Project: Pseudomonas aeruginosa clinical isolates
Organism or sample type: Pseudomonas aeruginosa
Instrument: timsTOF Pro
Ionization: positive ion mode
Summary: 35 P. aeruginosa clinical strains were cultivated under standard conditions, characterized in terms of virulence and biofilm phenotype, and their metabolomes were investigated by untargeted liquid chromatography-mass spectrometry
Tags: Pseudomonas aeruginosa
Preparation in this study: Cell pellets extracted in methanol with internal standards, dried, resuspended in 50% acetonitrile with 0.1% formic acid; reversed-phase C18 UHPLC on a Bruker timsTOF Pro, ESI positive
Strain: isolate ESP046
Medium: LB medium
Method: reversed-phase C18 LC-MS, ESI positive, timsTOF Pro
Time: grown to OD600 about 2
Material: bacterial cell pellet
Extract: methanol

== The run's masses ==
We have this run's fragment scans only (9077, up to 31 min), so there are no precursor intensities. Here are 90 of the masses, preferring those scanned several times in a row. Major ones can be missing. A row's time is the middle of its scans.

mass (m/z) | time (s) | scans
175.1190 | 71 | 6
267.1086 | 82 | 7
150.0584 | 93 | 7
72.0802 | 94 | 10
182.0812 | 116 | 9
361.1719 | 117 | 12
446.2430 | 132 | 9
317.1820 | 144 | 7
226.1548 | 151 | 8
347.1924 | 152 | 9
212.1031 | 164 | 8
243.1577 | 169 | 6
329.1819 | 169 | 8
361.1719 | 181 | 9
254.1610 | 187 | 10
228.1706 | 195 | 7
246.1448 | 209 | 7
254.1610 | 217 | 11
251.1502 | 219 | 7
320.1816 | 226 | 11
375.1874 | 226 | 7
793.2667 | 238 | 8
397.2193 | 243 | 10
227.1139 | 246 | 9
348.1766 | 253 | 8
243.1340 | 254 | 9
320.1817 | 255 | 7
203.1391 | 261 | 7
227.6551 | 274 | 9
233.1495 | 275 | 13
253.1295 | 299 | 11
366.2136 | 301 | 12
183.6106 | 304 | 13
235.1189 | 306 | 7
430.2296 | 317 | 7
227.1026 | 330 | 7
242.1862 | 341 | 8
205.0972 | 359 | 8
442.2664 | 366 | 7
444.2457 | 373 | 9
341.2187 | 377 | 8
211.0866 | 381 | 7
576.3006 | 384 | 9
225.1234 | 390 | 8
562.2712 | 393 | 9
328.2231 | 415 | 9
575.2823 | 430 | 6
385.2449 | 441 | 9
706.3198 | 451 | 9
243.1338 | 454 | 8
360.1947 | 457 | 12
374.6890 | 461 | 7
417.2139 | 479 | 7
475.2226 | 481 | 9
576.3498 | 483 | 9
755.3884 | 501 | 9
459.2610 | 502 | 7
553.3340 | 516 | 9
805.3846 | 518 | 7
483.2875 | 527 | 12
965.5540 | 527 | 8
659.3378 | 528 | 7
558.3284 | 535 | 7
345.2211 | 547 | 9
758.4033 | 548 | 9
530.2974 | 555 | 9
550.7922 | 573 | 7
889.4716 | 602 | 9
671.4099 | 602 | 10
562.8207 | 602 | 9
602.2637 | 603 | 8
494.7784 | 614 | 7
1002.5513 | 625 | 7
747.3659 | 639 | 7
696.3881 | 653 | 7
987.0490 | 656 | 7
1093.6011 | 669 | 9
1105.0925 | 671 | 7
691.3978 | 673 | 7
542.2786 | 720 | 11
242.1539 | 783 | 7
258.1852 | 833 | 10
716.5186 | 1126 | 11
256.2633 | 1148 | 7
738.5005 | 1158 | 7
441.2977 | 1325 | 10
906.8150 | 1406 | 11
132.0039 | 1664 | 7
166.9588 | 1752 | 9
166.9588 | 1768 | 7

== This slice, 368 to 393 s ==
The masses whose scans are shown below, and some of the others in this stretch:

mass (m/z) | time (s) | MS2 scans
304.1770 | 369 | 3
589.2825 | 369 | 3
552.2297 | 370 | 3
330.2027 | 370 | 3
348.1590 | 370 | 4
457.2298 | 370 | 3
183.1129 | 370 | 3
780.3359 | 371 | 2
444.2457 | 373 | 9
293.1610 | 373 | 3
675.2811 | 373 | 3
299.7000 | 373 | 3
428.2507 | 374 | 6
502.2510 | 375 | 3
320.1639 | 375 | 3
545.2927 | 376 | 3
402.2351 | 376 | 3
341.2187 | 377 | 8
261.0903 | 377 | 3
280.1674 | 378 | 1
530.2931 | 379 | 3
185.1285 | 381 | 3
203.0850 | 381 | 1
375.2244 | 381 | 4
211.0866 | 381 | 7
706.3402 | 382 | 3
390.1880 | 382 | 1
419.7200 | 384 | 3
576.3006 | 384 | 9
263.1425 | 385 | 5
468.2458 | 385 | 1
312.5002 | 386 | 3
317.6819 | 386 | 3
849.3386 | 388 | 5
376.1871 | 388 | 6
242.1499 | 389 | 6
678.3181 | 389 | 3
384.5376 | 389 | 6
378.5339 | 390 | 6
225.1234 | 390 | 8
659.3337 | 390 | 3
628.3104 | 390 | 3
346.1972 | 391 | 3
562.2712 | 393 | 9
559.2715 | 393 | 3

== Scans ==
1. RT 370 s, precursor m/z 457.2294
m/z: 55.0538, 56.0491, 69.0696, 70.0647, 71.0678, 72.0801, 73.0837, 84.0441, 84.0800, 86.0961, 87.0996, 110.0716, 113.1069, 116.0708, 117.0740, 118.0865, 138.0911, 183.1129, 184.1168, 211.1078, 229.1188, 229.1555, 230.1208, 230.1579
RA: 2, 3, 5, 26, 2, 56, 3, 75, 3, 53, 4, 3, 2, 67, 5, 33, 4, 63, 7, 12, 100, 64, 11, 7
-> Ion formula probably C20H33N4O8+.
Peak assignments:
- 229.1555 C11H21N2O3+
- 229.1188 C10H17N2O4+
- 211.1078 C10H15N2O3+
- 183.1129 C9H15N2O2+
- 118.0865 C5H12NO2+
- 116.0708 C5H10NO2+
- 86.0961 C5H12N+
- 84.0441 C4H6NO+
- 72.0801 C4H10N+
- 70.0647 C4H8N+
- 69.0696 C5H9+

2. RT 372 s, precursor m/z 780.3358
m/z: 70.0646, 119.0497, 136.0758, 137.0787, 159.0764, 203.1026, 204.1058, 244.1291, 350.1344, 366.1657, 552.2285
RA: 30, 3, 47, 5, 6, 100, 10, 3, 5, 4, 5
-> Small ions: 159.0764 C6H11N2O3+, 136.0758 C8H10NO+, 70.0646 C4H8N+. Commonly read as 136.0758 (tyrosine immonium), 70.0646 (proline immonium), though other structures fit.

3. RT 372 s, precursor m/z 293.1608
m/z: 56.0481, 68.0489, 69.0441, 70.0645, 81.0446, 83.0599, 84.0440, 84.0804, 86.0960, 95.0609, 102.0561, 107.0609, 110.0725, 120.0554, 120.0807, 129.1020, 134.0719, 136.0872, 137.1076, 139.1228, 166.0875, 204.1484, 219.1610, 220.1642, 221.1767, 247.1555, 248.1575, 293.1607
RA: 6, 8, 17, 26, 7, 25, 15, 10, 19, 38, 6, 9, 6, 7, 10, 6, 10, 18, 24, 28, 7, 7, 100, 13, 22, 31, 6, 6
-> Tentative formulas, best first: C14H21N4O3+, score 0.82. Top candidate: [M+H]+ of C14H20N4O3. Assuming C14H21N4O3+: assigned product ions: 247.1555 C13H19N4O+, 221.1767 C12H21N4+, 219.1610 C12H19N4+, 139.1228 C8H15N2+, 137.1076 C8H13N2+, 136.0872 C7H10N3+, 134.0719 C7H8N3+, 129.1020 C6H13N2O+, 120.0807 C8H10N+, 120.0554 C6H6N3+, 107.0609 C6H7N2+, 95.0609 C5H7N2+, 86.0960 C5H12N+, 84.0804 C5H10N+, 84.0440 C4H6NO+, 83.0599 C4H7N2+, 81.0446 C4H5N2+, 70.0645 C4H8N+, 69.0441 C3H5N2+, 68.0489 C4H6N+. Neutral losses: CH2O2 to 247.1555, C2H2O3 to 219.1610.

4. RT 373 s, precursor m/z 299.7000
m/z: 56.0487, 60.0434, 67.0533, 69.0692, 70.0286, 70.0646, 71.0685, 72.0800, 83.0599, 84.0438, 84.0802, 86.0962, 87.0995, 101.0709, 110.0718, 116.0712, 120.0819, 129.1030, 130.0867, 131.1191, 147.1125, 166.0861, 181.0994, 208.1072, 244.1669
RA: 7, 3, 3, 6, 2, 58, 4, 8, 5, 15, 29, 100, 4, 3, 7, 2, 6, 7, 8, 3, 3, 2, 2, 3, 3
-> Small ions: 86.0962 C5H12N+, 84.0802 C5H10N+, 84.0438 C4H6NO+, 83.0599 C4H7N2+, 70.0646 C4H8N+, 69.0692 C5H9+. Commonly read as 86.0962 (leucine or isoleucine immonium), 84.0802 (lysine or pipecolate immonium), 84.0438 (glutamate or glutamine fragment), though other structures fit.

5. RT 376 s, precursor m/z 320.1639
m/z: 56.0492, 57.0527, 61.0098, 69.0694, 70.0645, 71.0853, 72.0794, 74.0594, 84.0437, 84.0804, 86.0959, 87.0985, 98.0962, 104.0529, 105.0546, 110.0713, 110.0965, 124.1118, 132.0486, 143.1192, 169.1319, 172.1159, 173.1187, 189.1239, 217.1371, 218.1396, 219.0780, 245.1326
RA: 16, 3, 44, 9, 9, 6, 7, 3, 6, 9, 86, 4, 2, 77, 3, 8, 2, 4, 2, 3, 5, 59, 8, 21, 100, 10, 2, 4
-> Tentatively Met-Leu-Gly, CSCCC(N)C(=O)NC(CC(C)C)C(=O)NCC(=O)O or a related isomer (C13H25N3O4S, [M+H]+).
Peak assignments:
- 217.1371 C10H21N2OS+ (loss of C3H5NO3)
- 189.1239 C8H17N2O3+ (loss of C5H9NOS)
- 172.1159 C9H18NS+ (loss of C4H8N2O4)
- 124.1118 C8H14N+ (loss of C5H12N2O4S)
- 110.0713 C5H8N3+
- 104.0529 C4H10NS+
- 86.0959 C5H12N+
- 84.0804 C5H10N+
- 84.0437 C4H6NO+
- 71.0853 C5H11+
- 70.0645 C4H8N+
- 69.0694 C5H9+
- 61.0098 C2H5S+
- 56.0492 C3H6N+
Candidates for C13H25N3O4S [M+H]+, with the chance of each:
- 0.18 Met-Leu-Gly, CSCCC(N)C(=O)NC(CC(C)C)C(=O)NCC(=O)O
- 0.11 Met-Ile-Gly, CCC(C)C(NC(=O)C(N)CCSC)C(=O)NCC(=O)O
- 0.71 other

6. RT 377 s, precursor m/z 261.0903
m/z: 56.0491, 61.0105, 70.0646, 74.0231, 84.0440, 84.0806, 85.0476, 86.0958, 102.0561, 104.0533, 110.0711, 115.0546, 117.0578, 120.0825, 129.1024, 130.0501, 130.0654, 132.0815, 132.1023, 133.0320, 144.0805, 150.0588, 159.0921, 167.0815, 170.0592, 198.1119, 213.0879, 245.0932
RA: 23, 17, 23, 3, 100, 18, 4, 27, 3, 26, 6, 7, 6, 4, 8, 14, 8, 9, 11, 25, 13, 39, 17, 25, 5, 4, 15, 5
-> Tentatively PyroGlu-Met, CSCCC(NC(=O)C1CCC(=O)N1)C(=O)O or a related isomer (C10H16N2O4S, [M+H]+).
Peak assignments:
- 213.0879 C9H13N2O4+ (loss of CH4S)
- 198.1119 C10H16NO3+ (loss of HNOS)
- 167.0815 C8H11N2O2+ (loss of C2H6O2S)
- 159.0921 C10H11N2+
- 150.0588 C5H12NO2S+ (loss of C5H5NO2)
- 133.0320 C5H9O2S+ (loss of C5H8N2O2)
- 132.1023 C6H14NO2+ (loss of C4H3NO2S)
- 132.0815 C9H10N+
- 130.0654 C9H8N+
- 130.0501 C5H8NO3+ (loss of C5H9NOS)
- 129.1024 C6H13N2O+ (loss of C4H4O3S)
- 115.0546 C9H7+
- 104.0533 C4H10NS+ (loss of C6H7NO4)
- 86.0958 C5H12N+ (loss of C5H5NO4S)
- 84.0806 C5H10N+ (loss of C5H7NO4S)
- 84.0440 C4H6NO+ (loss of C6H11NO3S)
- 70.0646 C4H8N+ (loss of C6H9NO4S)
- 61.0105 C2H5S+
- 56.0491 C3H6N+
Candidates for C10H16N2O4S [M+H]+, with the chance of each:
- 0.32 PyroGlu-Met, CSCCC(NC(=O)C1CCC(=O)N1)C(=O)O
- 0.68 other

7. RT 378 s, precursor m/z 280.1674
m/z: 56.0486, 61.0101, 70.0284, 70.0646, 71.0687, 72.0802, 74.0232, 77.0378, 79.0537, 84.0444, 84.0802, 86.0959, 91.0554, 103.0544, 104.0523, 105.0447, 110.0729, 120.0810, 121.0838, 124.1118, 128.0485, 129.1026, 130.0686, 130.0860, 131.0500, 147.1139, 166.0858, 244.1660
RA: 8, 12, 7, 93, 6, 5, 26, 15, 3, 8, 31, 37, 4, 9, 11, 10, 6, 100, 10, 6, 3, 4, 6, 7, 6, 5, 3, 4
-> Small ions: 124.1118 C8H14N+, 120.0810 C8H10N+, 105.0447 C6H5N2+, 103.0544 C8H7+, 86.0959 C5H12N+, 84.0802 C5H10N+, 84.0444 C4H6NO+, 74.0232 C2H4NO2+, 70.0646 C4H8N+, 70.0284 C3H4NO+. Commonly read as 120.0810 (phenylalanine immonium), 86.0959 (leucine or isoleucine immonium), 84.0802 (lysine or pipecolate immonium), though other structures fit.

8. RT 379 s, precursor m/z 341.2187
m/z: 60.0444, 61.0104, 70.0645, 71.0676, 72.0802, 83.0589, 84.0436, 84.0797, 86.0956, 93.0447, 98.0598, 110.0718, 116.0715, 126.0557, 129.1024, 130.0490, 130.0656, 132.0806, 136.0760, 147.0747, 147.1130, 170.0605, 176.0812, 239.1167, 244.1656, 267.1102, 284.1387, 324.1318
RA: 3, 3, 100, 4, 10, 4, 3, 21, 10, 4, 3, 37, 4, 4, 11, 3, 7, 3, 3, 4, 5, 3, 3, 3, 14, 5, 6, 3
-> Likely formula C16H28N4O4 ([M+H]+, ion C16H29N4O4+).
Peak assignments:
- 244.1656 C11H22N3O3+ (loss of C5H7NO)
- 147.1130 C6H15N2O2+ (loss of C10H14N2O2)
- 130.0656 C9H8N+
- 129.1024 C6H13N2O+
- 126.0557 C6H8NO2+
- 116.0715 C5H10NO2+
- 110.0718 C5H8N3+
- 93.0447 C5H5N2+
- 86.0956 C5H12N+
- 72.0802 C4H10N+
- 70.0645 C4H8N+

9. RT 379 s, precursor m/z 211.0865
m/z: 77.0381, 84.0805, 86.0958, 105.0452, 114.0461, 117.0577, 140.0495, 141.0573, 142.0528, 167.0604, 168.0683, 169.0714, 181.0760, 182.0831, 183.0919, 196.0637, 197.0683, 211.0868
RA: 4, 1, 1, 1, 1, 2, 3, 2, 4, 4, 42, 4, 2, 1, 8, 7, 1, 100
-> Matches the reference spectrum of Pyocyanin. Formula C13H10N2O, ion [M+H]+, structure Cn1c2cccc(=O)c-2nc2ccccc21. The isomer 2-Methoxyphenazine (COc1ccc2nc3ccccc3nc2c1) fits about as well.
Peak assignments:
- 211.0868 C13H11N2O+ (precursor)
- 196.0637 C12H8N2O+•
- 183.0919 C12H11N2+ (loss of CO)
- 181.0760 C12H9N2+ (loss of CH2O)
- 168.0683 C11H8N2+•
- 167.0604 C11H7N2+ (loss of C2H4O)
- 77.0381 C6H5+ (loss of C7H6N2O)

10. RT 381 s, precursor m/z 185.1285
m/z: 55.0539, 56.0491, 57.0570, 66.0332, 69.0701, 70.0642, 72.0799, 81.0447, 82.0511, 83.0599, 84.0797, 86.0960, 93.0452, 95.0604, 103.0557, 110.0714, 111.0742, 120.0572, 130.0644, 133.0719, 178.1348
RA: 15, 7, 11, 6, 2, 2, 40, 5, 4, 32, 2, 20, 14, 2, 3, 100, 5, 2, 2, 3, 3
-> Ion formula probably C9H17N2O2+.
Peak assignments:
- 93.0452 C5H5N2+
- 86.0960 C5H12N+ (loss of C4H5NO2)
- 83.0599 C4H7N2+ (loss of C5H10O2)
- 81.0447 C4H5N2+ (loss of C5H12O2)
- 72.0799 C4H10N+ (loss of C5H7NO2)
- 66.0332 C4H4N+ (loss of C5H13NO2)
- 56.0491 C3H6N+ (loss of C6H11NO2)
- 55.0539 C4H7+ (loss of C5H10N2O2)

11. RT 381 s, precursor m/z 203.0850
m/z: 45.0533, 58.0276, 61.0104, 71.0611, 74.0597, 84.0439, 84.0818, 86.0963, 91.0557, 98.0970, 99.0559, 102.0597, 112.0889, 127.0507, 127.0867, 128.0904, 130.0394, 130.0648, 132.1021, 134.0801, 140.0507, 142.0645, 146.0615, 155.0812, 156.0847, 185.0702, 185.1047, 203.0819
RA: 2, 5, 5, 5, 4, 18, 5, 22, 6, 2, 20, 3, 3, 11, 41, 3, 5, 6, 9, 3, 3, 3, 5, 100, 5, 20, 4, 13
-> Likely formula C8H14N2O2S ([M+H]+, ion C8H15N2O2S+).
Peak assignments:
- 155.0812 C7H11N2O2+ (loss of CH4S)
- 132.1021 C6H14NO2+ (loss of C2HNS)
- 127.0867 C6H11N2O+ (loss of C2H4OS)
- 127.0507 C5H7N2O2+ (loss of C3H8S)
- 99.0559 C4H7N2O+ (loss of C4H8OS)
- 86.0963 C5H12N+ (loss of C3H3NO2S)
- 84.0439 C4H6NO+ (loss of C4H9NOS)
- 74.0597 C3H8NO+ (loss of C5H7NOS)
- 71.0611 C3H7N2+ (loss of C5H8O2S)
- 61.0104 C2H5S+ (loss of C6H10N2O2)
Candidates for C8H14N2O2S [M+H]+, with the chance of each:
- 0.18 3-methyl-6-(2-methylsulfanylethyl)piperazine-2,5-dione, CSCCC1NC(=O)C(C)NC1=O (in silico)
- 0.82 other

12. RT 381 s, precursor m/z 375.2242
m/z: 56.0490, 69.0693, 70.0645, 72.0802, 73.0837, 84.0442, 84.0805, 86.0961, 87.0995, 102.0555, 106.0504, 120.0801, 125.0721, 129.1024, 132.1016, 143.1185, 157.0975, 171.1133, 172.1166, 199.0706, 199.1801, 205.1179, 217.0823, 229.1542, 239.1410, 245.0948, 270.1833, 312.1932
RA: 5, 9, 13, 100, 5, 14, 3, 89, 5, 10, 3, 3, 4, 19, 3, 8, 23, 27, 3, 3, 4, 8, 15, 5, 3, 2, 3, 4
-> Likely formula C16H30N4O6 ([M+H]+, ion C16H31N4O6+).
Peak assignments:
- 312.1932 C15H26N3O4+ (loss of CH5NO2)
- 229.1542 C11H21N2O3+ (loss of C5H10N2O3)
- 217.0823 C8H13N2O5+ (loss of C8H18N2O)
- 205.1179 C8H17N2O4+ (loss of C8H14N2O2)
- 171.1133 C8H15N2O2+
- 157.0975 C7H13N2O2+
- 143.1185 C7H15N2O+
- 129.1024 C6H13N2O+
- 102.0555 C4H8NO2+
- 86.0961 C5H12N+
- 84.0442 C4H6NO+
- 72.0802 C4H10N+
- 70.0645 C4H8N+
- 69.0693 C5H9+
- 56.0490 C3H6N+

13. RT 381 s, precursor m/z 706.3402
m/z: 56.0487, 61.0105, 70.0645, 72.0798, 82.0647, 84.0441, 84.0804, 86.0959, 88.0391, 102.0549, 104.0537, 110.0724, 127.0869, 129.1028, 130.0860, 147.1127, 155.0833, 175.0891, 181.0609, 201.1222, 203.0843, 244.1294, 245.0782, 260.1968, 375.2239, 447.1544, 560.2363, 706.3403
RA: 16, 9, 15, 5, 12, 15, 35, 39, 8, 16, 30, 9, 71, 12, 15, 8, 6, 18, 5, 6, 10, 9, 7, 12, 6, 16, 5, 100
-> Small ions: 147.1127 C6H15N2O2+, 129.1028 C6H13N2O+, 127.0869 C6H11N2O+, 102.0549 C4H8NO2+, 88.0391 C3H6NO2+, 86.0959 C5H12N+, 84.0804 C5H10N+, 84.0441 C4H6NO+, 82.0647 C5H8N+, 70.0645 C4H8N+. Commonly read as 86.0959 (leucine or isoleucine immonium), 84.0804 (lysine or pipecolate immonium), 84.0441 (glutamate or glutamine fragment), though other structures fit.

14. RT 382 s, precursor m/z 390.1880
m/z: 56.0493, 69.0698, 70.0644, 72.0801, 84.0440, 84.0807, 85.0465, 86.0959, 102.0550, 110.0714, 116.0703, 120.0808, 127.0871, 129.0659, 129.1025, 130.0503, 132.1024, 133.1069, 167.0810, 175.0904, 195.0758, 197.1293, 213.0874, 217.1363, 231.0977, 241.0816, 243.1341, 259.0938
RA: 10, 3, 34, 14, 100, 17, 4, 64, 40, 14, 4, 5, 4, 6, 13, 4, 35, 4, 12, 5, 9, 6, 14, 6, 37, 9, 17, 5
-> Tentatively Glu-Glu-Leu, CC(C)CC(NC(=O)C(CCC(=O)O)NC(=O)C(N)CCC(=O)O)C(=O)O or a related isomer (C16H27N3O8, [M+H]+).
Peak assignments:
- 243.1341 C11H19N2O4+ (loss of C5H9NO4)
- 241.0816 C10H13N2O5+ (loss of C6H15NO3)
- 231.0977 C9H15N2O5+ (loss of C7H13NO3)
- 213.0874 C9H13N2O4+ (loss of C7H15NO4)
- 197.1293 C10H17N2O2+ (loss of C6H11NO6)
- 195.0758 C9H11N2O3+ (loss of C7H17NO5)
- 167.0810 C8H11N2O2+
- 132.1024 C6H14NO2+
- 129.1025 C6H13N2O+
- 129.0659 C5H9N2O2+
- 127.0871 C6H11N2O+
- 120.0808 C8H10N+
- 116.0703 C5H10NO2+
- 110.0714 C5H8N3+
- 102.0550 C4H8NO2+
- 86.0959 C5H12N+
- 84.0807 C5H10N+
- 84.0440 C4H6NO+
- 72.0801 C4H10N+
- 70.0644 C4H8N+
- 56.0493 C3H6N+
Candidates for C16H27N3O8 [M+H]+, with the chance of each:
- 0.30 Glu-Glu-Leu, CC(C)CC(NC(=O)C(CCC(=O)O)NC(=O)C(N)CCC(=O)O)C(=O)O
- 0.05 Glu-Glu-Ile, CCC(C)C(NC(=O)C(CCC(=O)O)NC(=O)C(N)CCC(=O)O)C(=O)O
- 0.65 other

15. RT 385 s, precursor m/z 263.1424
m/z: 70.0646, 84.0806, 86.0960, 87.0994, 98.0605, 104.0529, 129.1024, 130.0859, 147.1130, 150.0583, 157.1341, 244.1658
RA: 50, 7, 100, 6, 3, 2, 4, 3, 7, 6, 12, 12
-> Likely formula C11H22N2O3S ([M+H]+, ion C11H23N2O3S+).
Peak assignments:
- 157.1341 C8H17N2O+ (loss of C3H6O2S)
- 150.0583 C5H12NO2S+ (loss of C6H11NO)
- 147.1130 C6H15N2O2+ (loss of C5H8OS)
- 129.1024 C6H13N2O+ (loss of C5H10O2S)
- 86.0960 C5H12N+ (loss of C6H11NO3S)
- 84.0806 C5H10N+ (loss of C6H13NO3S)
- 70.0646 C4H8N+ (loss of C7H15NO3S)
Candidates for C11H22N2O3S [M+H]+, with the chance of each:
- 0.17 Leu-met, CSCCC(NC(=O)C(N)CC(C)C)C(=O)O
- 0.07 H-Ile-Met-OH, CCC(C)C(N)C(=O)NC(CCSC)C(=O)O
- 0.76 other

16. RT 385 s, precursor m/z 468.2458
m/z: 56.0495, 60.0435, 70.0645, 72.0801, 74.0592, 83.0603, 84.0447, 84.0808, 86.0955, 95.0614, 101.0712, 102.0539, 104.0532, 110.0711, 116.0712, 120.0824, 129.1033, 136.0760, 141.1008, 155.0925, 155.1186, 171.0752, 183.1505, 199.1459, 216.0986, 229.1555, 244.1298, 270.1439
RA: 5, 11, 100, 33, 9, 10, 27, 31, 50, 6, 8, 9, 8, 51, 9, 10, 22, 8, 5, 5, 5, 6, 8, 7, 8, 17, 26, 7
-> Ion formula probably C21H34N5O7+. Another ion of the same compound would help confirm this.
Peak assignments:
- 244.1298 C10H18N3O4+
- 229.1555 C11H21N2O3+
- 216.0986 C8H14N3O4+
- 155.1186 C8H15N2O+
- 155.0925 C6H11N4O+
- 136.0760 C8H10NO+
- 116.0712 C5H10NO2+
- 110.0711 C5H8N3+
- 101.0712 C4H9N2O+
- 95.0614 C5H7N2+
- 86.0955 C5H12N+
- 84.0808 C5H10N+
- 84.0447 C4H6NO+
- 83.0603 C4H7N2+
- 74.0592 C3H8NO+
- 72.0801 C4H10N+
- 70.0645 C4H8N+
- 56.0495 C3H6N+

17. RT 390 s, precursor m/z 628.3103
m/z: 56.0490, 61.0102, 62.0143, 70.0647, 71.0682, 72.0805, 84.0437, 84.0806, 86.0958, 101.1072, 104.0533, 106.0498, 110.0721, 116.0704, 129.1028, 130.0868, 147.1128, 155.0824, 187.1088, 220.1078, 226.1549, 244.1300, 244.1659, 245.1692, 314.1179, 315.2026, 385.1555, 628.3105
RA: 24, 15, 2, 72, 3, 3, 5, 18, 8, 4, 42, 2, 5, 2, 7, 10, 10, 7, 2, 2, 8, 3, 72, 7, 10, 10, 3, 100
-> Likely formula C27H45N7O8S ([M+H]+, ion C27H46N7O8S+).
Peak assignments:
- 628.3105 C27H46N7O8S+ (precursor)
- 315.2026 C14H27N4O4+
- 244.1659 C11H22N3O3+
- 226.1549 C11H20N3O2+
- 155.0824 C7H11N2O2+
- 147.1128 C6H15N2O2+
- 130.0868 C6H12NO2+
- 129.1028 C6H13N2O+
- 110.0721 C5H8N3+
- 104.0533 C4H10NS+
- 101.1072 C5H13N2+
- 86.0958 C5H12N+
- 84.0806 C5H10N+
- 84.0437 C4H6NO+
- 72.0805 C4H10N+
- 70.0647 C4H8N+
- 61.0102 C2H5S+
- 56.0490 C3H6N+
Candidates for C27H45N7O8S [M+H]+, with the chance of each:
- 0.14 CSCCC(NC(=O)C(C)NC(=O)C1CCC(=O)N1)C(=O)NC(C)C(=O)N1CCCC1C(=O)NC(CCCCN)C(=O)O (in silico)
- 0.86 other

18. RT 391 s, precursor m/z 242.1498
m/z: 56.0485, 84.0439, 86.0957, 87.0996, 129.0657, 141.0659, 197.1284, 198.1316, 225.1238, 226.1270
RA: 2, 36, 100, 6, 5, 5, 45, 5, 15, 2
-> Tentatively CC(C)CC1NC(=O)C(CCC(N)=O)NC1=O or a related isomer (C11H19N3O3, [M+H]+). Likely class: Carboxylic acids and derivatives.
Peak assignments:
- 225.1238 C11H17N2O3+ (loss of NH3)
- 197.1284 C10H17N2O2+ (loss of CH3NO)
- 141.0659 C6H9N2O2+ (loss of C5H11NO)
- 129.0657 C5H9N2O2+ (loss of C6H11NO)
- 86.0957 C5H12N+ (loss of C6H8N2O3)
- 84.0439 C4H6NO+ (loss of C7H14N2O2)

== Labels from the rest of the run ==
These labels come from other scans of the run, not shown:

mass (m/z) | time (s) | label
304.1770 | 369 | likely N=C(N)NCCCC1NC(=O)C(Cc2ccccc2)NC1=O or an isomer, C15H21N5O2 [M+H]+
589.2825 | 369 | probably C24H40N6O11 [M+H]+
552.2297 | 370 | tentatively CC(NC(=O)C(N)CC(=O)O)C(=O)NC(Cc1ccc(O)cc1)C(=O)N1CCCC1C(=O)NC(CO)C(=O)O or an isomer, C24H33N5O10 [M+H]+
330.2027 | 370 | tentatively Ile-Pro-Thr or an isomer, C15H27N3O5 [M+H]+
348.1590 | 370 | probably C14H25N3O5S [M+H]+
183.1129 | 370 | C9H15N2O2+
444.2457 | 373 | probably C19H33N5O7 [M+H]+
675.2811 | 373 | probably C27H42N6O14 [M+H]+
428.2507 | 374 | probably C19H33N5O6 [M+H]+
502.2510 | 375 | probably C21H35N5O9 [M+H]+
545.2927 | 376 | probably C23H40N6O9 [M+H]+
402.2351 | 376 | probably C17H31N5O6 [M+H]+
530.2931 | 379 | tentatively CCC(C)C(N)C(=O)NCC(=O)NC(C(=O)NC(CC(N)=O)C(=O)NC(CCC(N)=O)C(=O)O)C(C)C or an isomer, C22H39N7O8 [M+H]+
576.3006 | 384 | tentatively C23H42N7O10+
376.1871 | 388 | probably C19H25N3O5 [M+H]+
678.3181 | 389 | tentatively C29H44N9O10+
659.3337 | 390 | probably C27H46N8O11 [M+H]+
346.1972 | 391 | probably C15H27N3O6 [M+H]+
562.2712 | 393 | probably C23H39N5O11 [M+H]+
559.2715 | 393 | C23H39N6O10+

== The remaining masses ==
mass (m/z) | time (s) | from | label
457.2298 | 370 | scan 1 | tentatively C20H33N4O8+
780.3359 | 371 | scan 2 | unknown
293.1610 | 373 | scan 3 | unknown
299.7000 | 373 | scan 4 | unknown
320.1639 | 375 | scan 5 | tentatively Met-Leu-Gly or an isomer, C13H25N3O4S [M+H]+
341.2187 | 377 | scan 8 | probably C16H28N4O4 [M+H]+
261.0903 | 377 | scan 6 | tentatively PyroGlu-Met or an isomer, C10H16N2O4S [M+H]+
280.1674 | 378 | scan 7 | unknown
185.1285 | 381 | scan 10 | tentatively C9H17N2O2+
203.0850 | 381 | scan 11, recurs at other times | probably C8H14N2O2S [M+H]+ (perhaps background, or a peak's tail)
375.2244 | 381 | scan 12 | probably C16H30N4O6 [M+H]+
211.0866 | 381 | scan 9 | putatively Pyocyanin or an isomer, C13H10N2O [M+H]+
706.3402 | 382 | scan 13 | unknown
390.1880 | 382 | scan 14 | tentatively Glu-Glu-Leu or an isomer, C16H27N3O8 [M+H]+
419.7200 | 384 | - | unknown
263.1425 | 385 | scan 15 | probably C11H22N2O3S [M+H]+
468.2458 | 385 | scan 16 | tentatively C21H34N5O7+
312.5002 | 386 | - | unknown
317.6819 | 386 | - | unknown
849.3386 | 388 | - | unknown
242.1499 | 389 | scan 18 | tentatively CC(C)CC1NC(=O)C(CCC(N)=O)NC1=O or an isomer, C11H19N3O3 [M+H]+
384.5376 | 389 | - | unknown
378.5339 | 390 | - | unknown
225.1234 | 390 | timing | probably [M+H-NH3]+ of the molecule that gives 242.1499 (tentatively CC(C)CC1NC(=O)C(CCC(N)=O)NC1=O or an isomer)
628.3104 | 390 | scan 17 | probably C27H45N7O8S [M+H]+

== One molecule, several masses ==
- At 389 s, 2 masses probably come from one molecule, tentatively CC(C)CC1NC(=O)C(CCC(N)=O)NC1=O or an isomer (C11H19N3O3): 242.1499 [M+H]+ and 225.1234 [M+H-NH3]+.